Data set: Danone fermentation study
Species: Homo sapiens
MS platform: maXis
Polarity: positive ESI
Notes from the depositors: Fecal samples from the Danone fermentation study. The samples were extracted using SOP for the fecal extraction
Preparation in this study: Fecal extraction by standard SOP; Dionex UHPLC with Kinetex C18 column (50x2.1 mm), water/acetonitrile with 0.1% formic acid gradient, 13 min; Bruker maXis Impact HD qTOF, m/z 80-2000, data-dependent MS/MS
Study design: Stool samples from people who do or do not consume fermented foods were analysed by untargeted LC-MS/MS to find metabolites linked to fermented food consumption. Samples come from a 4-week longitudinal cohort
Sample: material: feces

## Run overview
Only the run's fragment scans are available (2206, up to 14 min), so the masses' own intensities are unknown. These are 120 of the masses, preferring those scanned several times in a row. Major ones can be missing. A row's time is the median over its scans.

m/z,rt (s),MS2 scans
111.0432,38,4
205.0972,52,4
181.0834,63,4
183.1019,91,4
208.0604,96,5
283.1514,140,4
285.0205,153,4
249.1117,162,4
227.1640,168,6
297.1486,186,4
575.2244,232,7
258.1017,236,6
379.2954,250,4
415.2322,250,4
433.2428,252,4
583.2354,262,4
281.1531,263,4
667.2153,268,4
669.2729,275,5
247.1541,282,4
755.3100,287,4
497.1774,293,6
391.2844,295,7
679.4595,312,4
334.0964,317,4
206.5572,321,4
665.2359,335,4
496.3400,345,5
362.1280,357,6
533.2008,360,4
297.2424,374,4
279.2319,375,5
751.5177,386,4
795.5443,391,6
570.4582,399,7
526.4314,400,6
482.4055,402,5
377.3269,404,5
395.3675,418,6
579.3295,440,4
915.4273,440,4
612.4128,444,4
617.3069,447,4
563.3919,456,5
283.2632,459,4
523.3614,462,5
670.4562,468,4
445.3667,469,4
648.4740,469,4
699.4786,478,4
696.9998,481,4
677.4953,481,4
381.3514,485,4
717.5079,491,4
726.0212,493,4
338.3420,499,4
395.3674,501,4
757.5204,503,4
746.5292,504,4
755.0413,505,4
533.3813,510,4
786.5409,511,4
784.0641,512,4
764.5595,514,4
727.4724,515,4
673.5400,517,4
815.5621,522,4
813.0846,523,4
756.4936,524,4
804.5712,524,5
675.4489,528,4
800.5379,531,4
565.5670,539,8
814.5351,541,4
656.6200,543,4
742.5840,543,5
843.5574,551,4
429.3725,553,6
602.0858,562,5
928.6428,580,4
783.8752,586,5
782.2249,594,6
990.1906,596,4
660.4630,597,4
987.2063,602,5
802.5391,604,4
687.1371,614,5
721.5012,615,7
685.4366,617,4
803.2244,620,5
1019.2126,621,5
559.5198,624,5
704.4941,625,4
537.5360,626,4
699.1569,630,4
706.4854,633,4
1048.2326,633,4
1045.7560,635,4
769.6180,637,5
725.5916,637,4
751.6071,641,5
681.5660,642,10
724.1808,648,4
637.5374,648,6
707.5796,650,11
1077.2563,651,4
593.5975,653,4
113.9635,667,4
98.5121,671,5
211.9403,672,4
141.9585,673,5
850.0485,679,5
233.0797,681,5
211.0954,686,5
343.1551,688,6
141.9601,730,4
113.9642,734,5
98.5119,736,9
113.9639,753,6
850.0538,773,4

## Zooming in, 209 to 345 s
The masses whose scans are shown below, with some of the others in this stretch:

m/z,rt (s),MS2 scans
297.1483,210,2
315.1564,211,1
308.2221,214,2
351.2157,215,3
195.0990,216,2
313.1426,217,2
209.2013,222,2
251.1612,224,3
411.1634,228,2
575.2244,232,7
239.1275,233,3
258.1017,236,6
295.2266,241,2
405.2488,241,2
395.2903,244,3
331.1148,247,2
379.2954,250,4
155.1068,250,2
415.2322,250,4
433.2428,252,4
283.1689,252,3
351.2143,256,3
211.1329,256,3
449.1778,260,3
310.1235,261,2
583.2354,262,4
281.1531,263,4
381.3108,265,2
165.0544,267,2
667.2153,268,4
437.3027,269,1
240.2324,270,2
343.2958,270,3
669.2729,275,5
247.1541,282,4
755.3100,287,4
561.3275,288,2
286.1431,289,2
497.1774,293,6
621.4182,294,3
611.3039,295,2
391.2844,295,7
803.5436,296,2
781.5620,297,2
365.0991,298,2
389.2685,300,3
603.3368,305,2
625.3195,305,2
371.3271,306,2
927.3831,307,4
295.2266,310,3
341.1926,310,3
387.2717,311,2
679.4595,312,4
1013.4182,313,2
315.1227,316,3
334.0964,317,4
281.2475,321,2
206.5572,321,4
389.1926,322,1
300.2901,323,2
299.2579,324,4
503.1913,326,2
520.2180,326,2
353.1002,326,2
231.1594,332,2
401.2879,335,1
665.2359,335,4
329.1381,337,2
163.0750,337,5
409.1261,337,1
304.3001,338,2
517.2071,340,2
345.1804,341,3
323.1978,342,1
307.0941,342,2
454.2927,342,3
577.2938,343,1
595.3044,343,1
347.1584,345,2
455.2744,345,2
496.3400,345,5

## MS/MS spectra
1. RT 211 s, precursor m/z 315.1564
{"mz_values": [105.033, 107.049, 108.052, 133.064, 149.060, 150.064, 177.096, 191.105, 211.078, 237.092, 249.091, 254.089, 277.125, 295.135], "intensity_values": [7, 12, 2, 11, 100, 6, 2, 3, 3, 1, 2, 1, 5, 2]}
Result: [M+H]+ of C19H22O4; probably Platyphyllonol, O=C(CCc1ccc(O)cc1)CC(O)CCc1ccc(O)cc1 or a near isomer. (p = 0.80).
Assigned peaks:
- 105.033: C7H5O+
- 107.049: C7H7O+
- 133.064: C9H9O+
- 149.060: C9H9O2+
Possible structures for C19H22O4 [M+H]+ (probability):
- 35% Platyphyllonol, O=C(CCc1ccc(O)cc1)CC(O)CCc1ccc(O)cc1
- 65% not listed

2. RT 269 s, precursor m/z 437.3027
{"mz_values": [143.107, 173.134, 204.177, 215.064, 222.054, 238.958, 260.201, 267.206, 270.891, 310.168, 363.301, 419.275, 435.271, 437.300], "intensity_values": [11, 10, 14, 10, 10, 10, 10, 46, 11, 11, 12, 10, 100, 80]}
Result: Losses from the precursor: C2H2O3 to 363.301. Small ions: 143.107 C8H15O2+.

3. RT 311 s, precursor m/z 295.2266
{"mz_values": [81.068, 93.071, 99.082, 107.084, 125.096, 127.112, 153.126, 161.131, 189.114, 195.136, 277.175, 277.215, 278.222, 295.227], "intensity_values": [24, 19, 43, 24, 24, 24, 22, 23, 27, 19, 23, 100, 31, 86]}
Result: The ion is C18H31O3+.

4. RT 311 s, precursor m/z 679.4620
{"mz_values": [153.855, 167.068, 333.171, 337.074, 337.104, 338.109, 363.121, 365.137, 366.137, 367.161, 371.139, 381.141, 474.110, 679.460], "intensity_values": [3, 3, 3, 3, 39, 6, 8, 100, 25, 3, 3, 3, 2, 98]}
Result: Best ion formula, uncertain: C33H68NaO12+. This ion alone may not settle the call.

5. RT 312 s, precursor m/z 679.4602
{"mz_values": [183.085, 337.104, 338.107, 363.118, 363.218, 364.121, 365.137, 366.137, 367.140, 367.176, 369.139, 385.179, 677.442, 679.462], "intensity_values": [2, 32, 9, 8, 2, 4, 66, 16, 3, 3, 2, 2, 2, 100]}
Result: Best ion formula, uncertain: C33H68NaO12+. This ion alone may not settle the call.

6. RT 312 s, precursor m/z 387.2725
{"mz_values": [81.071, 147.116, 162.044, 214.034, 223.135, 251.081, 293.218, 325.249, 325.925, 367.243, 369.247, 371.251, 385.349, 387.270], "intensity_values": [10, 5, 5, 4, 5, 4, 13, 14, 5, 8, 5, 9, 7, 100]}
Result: Small ions: 147.116 C11H15+.

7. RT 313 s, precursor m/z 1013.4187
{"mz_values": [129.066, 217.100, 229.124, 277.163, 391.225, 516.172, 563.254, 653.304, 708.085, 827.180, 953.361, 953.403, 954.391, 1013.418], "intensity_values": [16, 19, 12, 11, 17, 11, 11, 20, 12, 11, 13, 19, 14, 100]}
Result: Best ion formula, uncertain: C46H70NaO23+. This scan alone may not settle the call. (p = 0.78).
Assigned peaks:
- 217.100: C17H13+
- 277.163: C13H25O6+
- 563.254: C22H43O16+
- 653.304: C29H49O16+
- 953.361: C43H62NaO22+ loss of C3H8O
- 1013.418: C46H70NaO23+ precursor

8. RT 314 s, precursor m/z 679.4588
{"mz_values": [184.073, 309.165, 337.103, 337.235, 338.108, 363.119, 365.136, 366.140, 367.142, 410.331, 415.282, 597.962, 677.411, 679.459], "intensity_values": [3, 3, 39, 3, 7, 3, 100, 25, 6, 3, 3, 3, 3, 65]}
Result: Best ion formula, uncertain: C33H68NaO12+. This ion alone may not settle the call.

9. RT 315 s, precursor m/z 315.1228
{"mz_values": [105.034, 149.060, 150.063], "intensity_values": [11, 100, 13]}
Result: [M+H]+ of C18H18O5; best candidate, uncertain: Diethylene glycol dibenzoate, O=C(OCCOCCOC(=O)c1ccccc1)c1ccccc1. (p = 0.62).
Assigned peaks:
- 105.034: C7H5O+
- 149.060: C9H9O2+
Possible structures for C18H18O5 [M+H]+ (probability):
- 62% Diethylene glycol dibenzoate, O=C(OCCOCCOC(=O)c1ccccc1)c1ccccc1
- 38% not listed

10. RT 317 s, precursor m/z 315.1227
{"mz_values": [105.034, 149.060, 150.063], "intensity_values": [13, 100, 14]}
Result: [M+H]+ of C18H18O5; best candidate, uncertain: Diethylene glycol dibenzoate, O=C(OCCOCCOC(=O)c1ccccc1)c1ccccc1. (p = 0.62).
Assigned peaks:
- 105.034: C7H5O+
- 149.060: C9H9O2+
Possible structures for C18H18O5 [M+H]+ (probability):
- 62% Diethylene glycol dibenzoate, O=C(OCCOCCOC(=O)c1ccccc1)c1ccccc1
- 38% not listed

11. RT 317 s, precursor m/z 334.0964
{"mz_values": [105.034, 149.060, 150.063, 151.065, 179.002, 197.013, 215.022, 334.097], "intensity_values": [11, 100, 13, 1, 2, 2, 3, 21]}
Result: No annotation.

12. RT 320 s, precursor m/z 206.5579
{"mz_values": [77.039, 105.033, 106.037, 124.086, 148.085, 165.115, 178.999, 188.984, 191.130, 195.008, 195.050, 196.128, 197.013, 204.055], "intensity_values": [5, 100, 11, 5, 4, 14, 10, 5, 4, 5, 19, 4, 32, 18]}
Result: No annotation.

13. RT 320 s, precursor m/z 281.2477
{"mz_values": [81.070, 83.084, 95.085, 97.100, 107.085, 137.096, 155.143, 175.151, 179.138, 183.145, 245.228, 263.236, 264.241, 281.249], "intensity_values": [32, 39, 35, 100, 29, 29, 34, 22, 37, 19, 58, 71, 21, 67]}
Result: The ion is C18H33O2+.

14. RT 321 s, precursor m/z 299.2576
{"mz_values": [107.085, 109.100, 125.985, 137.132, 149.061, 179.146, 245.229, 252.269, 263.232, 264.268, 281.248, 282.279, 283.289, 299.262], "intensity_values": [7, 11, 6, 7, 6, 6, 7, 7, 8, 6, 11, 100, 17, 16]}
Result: The ion is C18H35O3+. This scan alone may not settle the call. Much of the strong signal is not assigned to this ion.

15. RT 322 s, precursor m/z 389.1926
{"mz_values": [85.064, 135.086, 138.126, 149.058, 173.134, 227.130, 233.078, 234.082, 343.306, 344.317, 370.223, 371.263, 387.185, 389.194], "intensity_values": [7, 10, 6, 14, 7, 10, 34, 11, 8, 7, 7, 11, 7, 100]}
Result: Best ion formula, uncertain: C20H30NaO6+.

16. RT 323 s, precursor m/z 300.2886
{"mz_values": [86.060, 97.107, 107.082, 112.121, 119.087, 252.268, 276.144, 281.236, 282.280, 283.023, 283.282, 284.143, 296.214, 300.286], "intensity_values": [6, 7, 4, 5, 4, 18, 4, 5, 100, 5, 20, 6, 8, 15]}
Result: C18H38NO2+; most likely C18H37NO2 as [M+H]+. No structure assigned. (p = 0.90).
Assigned peaks:
- 86.060: C4H8NO+
- 252.268: C17H34N+ loss of CH4O2
- 282.280: C18H36NO+ loss of H2O
- 300.286: C18H38NO2+ precursor

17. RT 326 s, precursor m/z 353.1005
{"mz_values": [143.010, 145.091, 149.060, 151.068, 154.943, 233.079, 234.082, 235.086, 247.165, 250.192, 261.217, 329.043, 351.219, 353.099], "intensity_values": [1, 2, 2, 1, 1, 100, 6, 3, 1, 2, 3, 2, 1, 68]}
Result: C18H18NaO6+; most likely C18H18O6 as [M+Na]+. No structure assigned. (p = 0.75).
Assigned peaks:
- 233.079: C11H14NaO4+
- 353.099: C18H18NaO6+ precursor
Possible structures for C18H18O6 [M+Na]+ (probability):
- 19% O=C(OCCOCCOC(=O)c1ccccc1O)c1ccccc1 (in silico)
- 81% not listed

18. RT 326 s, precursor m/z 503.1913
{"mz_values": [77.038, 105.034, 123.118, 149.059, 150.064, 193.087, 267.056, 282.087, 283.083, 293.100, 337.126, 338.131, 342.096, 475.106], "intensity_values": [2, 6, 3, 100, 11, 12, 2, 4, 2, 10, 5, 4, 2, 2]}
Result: Best ion formula, uncertain: C26H31O10+. This scan alone may not settle the call. (p = 0.76).
Assigned peaks:
- 105.034: C7H5O+
- 149.059: C9H9O2+
- 293.100: C15H17O6+

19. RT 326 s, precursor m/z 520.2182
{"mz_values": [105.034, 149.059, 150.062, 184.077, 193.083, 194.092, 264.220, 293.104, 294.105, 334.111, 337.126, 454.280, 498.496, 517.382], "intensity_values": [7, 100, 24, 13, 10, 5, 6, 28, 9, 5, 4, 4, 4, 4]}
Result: Best ion formula, uncertain: C26H34NO10+. This scan alone may not settle the call. (p = 0.79).
Assigned peaks:
- 105.034: C7H5O+
- 149.059: C9H9O2+
- 293.104: C18H15NO3+•
- 334.111: C13H20NO9+
- 337.126: C17H21O7+

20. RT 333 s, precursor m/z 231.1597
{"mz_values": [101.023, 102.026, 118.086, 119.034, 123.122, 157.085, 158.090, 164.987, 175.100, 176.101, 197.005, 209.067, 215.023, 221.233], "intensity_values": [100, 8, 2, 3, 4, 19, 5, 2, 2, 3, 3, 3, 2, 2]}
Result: [M+H]+ of C12H22O4; best candidate, uncertain: Dibutyl succinate, CCCCOC(=O)CCC(=O)OCCCC. This scan alone may not settle the call. (p = 0.69).
Assigned peaks:
- 101.023: C4H5O3+
Possible structures for C12H22O4 [M+H]+ (probability):
- 69% Dibutyl succinate, CCCCOC(=O)CCC(=O)OCCCC
- 4% Diisobutyl succinate, CC(C)COC(=O)CCC(=O)OCC(C)C
- 27% not listed

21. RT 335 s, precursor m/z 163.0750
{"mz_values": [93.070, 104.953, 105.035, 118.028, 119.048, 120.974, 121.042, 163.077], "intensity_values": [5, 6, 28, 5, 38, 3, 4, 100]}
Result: The ion is C10H11O2+. This scan alone may not settle the call. (p = 0.91).
Assigned peaks:
- 93.070: C7H9+ loss of C3H2O2
- 119.048: C8H7O+ loss of C2H4O
- 163.077: C10H11O2+ precursor
Possible structures for C10H10O2 [M+H]+ (probability):
- 7% Benzoylacetone, CC(=O)CC(=O)c1ccccc1
- 5% Spiro[bicyclo[4.2.0]octa-1,3,5-triene-7,2'-[1,3]dioxolane], c1ccc2c(c1)CC21OCCO1
- 4% Allyl benzoate, C=CCOC(=O)c1ccccc1
- 84% not listed

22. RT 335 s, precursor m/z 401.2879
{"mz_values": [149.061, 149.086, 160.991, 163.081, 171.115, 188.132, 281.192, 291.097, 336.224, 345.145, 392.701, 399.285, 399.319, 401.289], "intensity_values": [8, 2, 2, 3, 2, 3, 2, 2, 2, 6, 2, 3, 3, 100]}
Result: Best ion formula, uncertain: C20H42NaO6+. This ion alone may not settle the call.

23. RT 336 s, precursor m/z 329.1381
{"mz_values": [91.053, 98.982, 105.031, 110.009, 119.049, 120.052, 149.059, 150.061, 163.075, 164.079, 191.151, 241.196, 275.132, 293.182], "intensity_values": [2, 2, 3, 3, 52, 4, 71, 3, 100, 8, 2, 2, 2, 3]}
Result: [M+H]+ of C19H20O5; best candidate, uncertain: 2-(2-benzoyloxyethoxy)ethyl 4-methylbenzoate, Cc1ccc(C(=O)OCCOCCOC(=O)c2ccccc2)cc1. (p = 0.60).
Assigned peaks:
- 119.049: C8H7O+
- 149.059: C9H9O2+
- 163.075: C10H11O2+
Possible structures for C19H20O5 [M+H]+ (probability):
- 60% 2-(2-benzoyloxyethoxy)ethyl 4-methylbenzoate, Cc1ccc(C(=O)OCCOCCOC(=O)c2ccccc2)cc1
- 40% not listed

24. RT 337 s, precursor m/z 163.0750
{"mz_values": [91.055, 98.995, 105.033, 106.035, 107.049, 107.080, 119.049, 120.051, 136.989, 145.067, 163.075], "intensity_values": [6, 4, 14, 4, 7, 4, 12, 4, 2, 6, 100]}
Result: C10H11O2+; most likely C10H10O2 as [M+H]+. No structure assigned. (p = 0.87).
Assigned peaks:
- 91.055: C7H7+ loss of C3H4O2
- 105.033: C7H5O+ loss of C3H6O
- 107.049: C7H7O+ loss of C3H4O
- 119.049: C8H7O+ loss of C2H4O
- 163.075: C10H11O2+ precursor
Possible structures for C10H10O2 [M+H]+ (probability):
- 10% 4-[(1E)-3-hydroxybuta-1,3-dienyl]phenol, C=C(O)C=Cc1ccc(O)cc1
- 4% Benzoylacetone, CC(=O)CC(=O)c1ccccc1
- 4% 2,3,4,5-tetrahydro-1-benzoxepin-3-one, O=C1CCc2ccccc2OC1
- 82% not listed

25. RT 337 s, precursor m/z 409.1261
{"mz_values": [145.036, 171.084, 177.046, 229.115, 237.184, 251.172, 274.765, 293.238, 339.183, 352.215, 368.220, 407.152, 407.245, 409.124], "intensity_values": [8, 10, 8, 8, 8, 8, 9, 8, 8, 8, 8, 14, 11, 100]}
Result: Best ion formula, uncertain: C21H22NaO7+. This scan alone may not settle the call.

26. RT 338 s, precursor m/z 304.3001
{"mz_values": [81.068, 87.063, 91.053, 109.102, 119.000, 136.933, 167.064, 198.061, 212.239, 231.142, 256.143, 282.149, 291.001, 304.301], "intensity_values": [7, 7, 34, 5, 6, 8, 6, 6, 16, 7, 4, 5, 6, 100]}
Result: [M]+ of C21H38N; probably Benzododecinium, CCCCCCCCCCCC[N+](C)(C)Cc1ccccc1 or a near isomer.

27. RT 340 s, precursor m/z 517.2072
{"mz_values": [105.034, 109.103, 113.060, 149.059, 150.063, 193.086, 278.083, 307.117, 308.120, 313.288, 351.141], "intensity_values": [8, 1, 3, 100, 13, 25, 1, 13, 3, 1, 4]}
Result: Best ion formula, uncertain: C27H33O10+. (p = 0.90).
Assigned peaks:
- 105.034: C7H5O+
- 149.059: C9H9O2+
- 193.086: C11H13O3+
- 307.117: C16H19O6+
Possible structures for C27H32O10 [M+H]+ (probability):
- 15% O=C(CCCC(=O)OCCOCCOC(=O)c1ccccc1)OCCOCCOC(=O)c1ccccc1 (in silico)
- 3% CC(C)(C(=O)OCCOCCOC(=O)c1ccccc1)C(=O)OCCOCCOC(=O)c1ccccc1 (in silico)
- 82% not listed

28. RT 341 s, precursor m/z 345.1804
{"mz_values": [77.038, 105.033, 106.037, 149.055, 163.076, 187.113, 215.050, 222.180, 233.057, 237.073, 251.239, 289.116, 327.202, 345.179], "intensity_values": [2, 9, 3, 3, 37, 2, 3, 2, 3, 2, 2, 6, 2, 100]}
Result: [M+Na]+ of C15H31O5P; best candidate, uncertain: butyl 3-dibutoxyphosphorylpropanoate, CCCCOC(=O)CCP(=O)(OCCCC)OCCCC. This ion alone may not settle the call. (p = 0.68).
Assigned peaks:
- 77.038: C6H5+
- 105.033: C7H5O+
- 163.076: C10H11O2+
- 187.113: C13H15O+
- 345.179: C15H31NaO5P+ precursor

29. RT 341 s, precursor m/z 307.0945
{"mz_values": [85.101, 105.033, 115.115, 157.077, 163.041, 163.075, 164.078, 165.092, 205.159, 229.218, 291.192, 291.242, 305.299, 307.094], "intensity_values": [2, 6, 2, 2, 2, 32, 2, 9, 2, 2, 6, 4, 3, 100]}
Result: Best ion formula, uncertain: C17H16NaO4+. (p = 0.68).
Assigned peaks:
- 105.033: C7H5O+
- 163.075: C10H11O2+
- 165.092: C10H13O2+
- 307.094: C17H16NaO4+ precursor
Possible structures for C17H16O4 [M+Na]+ (probability):
- 10% CC(COC(=O)c1ccccc1)OC(=O)c1ccccc1
- 4% 3-benzoyloxypropyl benzoate, O=C(OCCCOC(=O)c1ccccc1)c1ccccc1
- 86% not listed

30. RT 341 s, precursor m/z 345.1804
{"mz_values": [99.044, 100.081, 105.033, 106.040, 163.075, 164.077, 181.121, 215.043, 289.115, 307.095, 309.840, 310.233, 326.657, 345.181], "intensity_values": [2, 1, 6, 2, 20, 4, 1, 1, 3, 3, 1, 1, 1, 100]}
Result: [M+Na]+ of C15H31O5P; best candidate, uncertain: butyl 3-dibutoxyphosphorylpropanoate, CCCCOC(=O)CCP(=O)(OCCCC)OCCCC. (p = 0.68). Likely class: Organic phosphonic acids and derivatives. This ion alone may not settle the call.
Assigned peaks:
- 99.044: C5H7O2+
- 105.033: C7H5O+
- 163.075: C10H11O2+
- 345.181: C15H31NaO5P+ precursor

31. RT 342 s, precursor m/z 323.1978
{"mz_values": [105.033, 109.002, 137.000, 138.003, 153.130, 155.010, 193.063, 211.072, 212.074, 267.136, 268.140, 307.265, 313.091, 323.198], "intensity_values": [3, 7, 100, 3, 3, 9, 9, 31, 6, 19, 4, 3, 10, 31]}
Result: Elutes with scan 28, and the two masses fit one molecule, C15H31O5P, as [M+Na]+ there and [M+H]+ here. [M+H]+ of C15H31O5P, probably butyl 3-dibutoxyphosphorylpropanoate, CCCCOC(=O)CCP(=O)(OCCCC)OCCCC. (p = 0.70).
Assigned peaks:
- 137.000: C3H6O4P+
- 155.010: C3H8O5P+
- 193.063: C7H14O4P+
- 211.072: C7H16O5P+
- 267.136: C11H24O5P+ loss of C4H8
- 323.198: C15H32O5P+ precursor
Possible structures for C15H31O5P [M+H]+ (probability):
- 70% butyl 3-dibutoxyphosphorylpropanoate, CCCCOC(=O)CCP(=O)(OCCCC)OCCCC
- 30% not listed

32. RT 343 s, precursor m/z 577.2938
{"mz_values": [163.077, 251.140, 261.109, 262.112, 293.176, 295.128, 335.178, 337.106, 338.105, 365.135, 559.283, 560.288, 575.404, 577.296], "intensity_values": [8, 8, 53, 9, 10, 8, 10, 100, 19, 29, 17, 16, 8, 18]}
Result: Best ion formula, uncertain: C38H41O5+. This ion alone may not settle the call. (p = 0.62).
Assigned peaks:
- 293.176: C17H25O4+
- 335.178: C26H23+
- 337.106: C20H17O5+
- 559.283: C38H39O4+ loss of H2O
- 577.296: C38H41O5+ precursor

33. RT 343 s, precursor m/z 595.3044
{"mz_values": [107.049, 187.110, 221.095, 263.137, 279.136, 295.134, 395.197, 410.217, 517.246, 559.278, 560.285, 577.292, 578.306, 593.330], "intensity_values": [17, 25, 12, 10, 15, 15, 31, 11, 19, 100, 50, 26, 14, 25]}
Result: Best ion formula, uncertain: C38H43O6+. This scan alone may not settle the call.

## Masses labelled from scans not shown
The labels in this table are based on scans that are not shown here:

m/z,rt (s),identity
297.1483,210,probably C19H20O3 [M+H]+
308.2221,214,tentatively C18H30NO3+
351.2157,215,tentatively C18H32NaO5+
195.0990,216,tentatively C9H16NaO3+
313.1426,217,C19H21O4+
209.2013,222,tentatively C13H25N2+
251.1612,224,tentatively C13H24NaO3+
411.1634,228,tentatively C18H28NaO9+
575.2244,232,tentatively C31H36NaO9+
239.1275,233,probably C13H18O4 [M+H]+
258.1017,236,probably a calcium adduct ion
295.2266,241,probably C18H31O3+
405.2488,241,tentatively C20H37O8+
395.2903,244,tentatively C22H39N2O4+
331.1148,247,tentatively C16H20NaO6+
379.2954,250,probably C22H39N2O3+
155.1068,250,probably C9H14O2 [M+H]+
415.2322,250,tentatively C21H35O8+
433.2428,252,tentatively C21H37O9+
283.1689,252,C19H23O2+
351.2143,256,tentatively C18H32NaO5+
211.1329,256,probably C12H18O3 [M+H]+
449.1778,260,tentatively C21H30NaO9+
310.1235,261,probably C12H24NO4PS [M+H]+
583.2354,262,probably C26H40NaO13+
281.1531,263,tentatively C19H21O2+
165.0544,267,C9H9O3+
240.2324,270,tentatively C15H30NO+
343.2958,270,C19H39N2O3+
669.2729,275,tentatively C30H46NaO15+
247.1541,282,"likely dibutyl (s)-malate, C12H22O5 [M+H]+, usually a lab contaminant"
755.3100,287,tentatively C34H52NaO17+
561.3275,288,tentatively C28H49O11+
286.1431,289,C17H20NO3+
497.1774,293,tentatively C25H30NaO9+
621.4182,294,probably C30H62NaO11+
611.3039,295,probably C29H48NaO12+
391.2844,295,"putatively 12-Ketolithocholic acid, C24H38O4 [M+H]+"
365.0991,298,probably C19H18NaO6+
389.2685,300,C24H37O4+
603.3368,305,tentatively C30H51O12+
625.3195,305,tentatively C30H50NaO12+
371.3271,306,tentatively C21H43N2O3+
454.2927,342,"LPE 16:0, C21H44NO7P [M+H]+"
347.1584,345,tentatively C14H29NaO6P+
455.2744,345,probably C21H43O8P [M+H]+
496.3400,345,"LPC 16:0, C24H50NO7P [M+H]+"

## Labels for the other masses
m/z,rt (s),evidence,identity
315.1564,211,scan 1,"likely Platyphyllonol or an isomer, C19H22O4 [M+H]+"
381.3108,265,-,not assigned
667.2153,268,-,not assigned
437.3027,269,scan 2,not assigned
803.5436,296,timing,probably [2M+Na]+ of the molecule that gives 391.2844 (putatively 12-Ketolithocholic acid)
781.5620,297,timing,probably [2M+H]+ of the molecule that gives 391.2844 (putatively 12-Ketolithocholic acid)
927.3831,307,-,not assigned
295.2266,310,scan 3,probably C18H31O3+
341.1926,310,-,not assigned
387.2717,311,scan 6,not assigned
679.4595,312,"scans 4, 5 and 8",tentatively C33H68NaO12+
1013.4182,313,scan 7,tentatively C46H70NaO23+
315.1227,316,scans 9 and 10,"tentatively Diethylene glycol dibenzoate, C18H18O5 [M+H]+, usually a lab contaminant"
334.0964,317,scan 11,not assigned
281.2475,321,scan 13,probably C18H33O2+
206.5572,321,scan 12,not assigned
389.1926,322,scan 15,tentatively C20H30NaO6+
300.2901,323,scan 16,probably C18H37NO2 [M+H]+
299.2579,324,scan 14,probably C18H35O3+ (the spectrum may be mixed)
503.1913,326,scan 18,tentatively C26H31O10+
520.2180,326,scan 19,tentatively C26H34NO10+
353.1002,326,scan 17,probably C18H18O6 [M+Na]+
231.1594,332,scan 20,"tentatively Dibutyl succinate, C12H22O4 [M+H]+, usually a lab contaminant"
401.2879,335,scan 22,tentatively C20H42NaO6+
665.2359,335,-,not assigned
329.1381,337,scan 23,"tentatively 2-(2-benzoyloxyethoxy)ethyl 4-methylbenzoate, C19H20O5 [M+H]+, usually a lab contaminant"
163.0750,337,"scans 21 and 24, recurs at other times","probably C10H10O2 [M+H]+ (perhaps background, or a peak's tail)"
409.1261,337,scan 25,tentatively C21H22NaO7+
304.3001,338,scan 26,"likely Benzododecinium or an isomer, C21H38N [M]+, usually a lab contaminant"
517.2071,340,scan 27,tentatively C27H33O10+
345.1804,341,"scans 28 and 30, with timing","probably [M+Na]+ of the molecule that gives 323.1978 (likely butyl 3-dibutoxyphosphorylpropanoate), usually a lab contaminant"
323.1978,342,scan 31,"likely butyl 3-dibutoxyphosphorylpropanoate, C15H31O5P [M+H]+, usually a lab contaminant"
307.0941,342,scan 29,tentatively C17H16NaO4+
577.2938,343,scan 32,tentatively C38H41O5+
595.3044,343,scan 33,tentatively C38H43O6+

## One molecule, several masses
- At 295 s, 3 masses probably come from one molecule, putatively 12-Ketolithocholic acid (C24H38O4): 391.2844 [M+H]+, 781.5620 [2M+H]+ and 803.5436 [2M+Na]+.
- At 342 s, 2 masses probably come from one molecule, likely butyl 3-dibutoxyphosphorylpropanoate (C15H31O5P), usually a lab contaminant: 323.1978 [M+H]+ and 345.1804 [M+Na]+.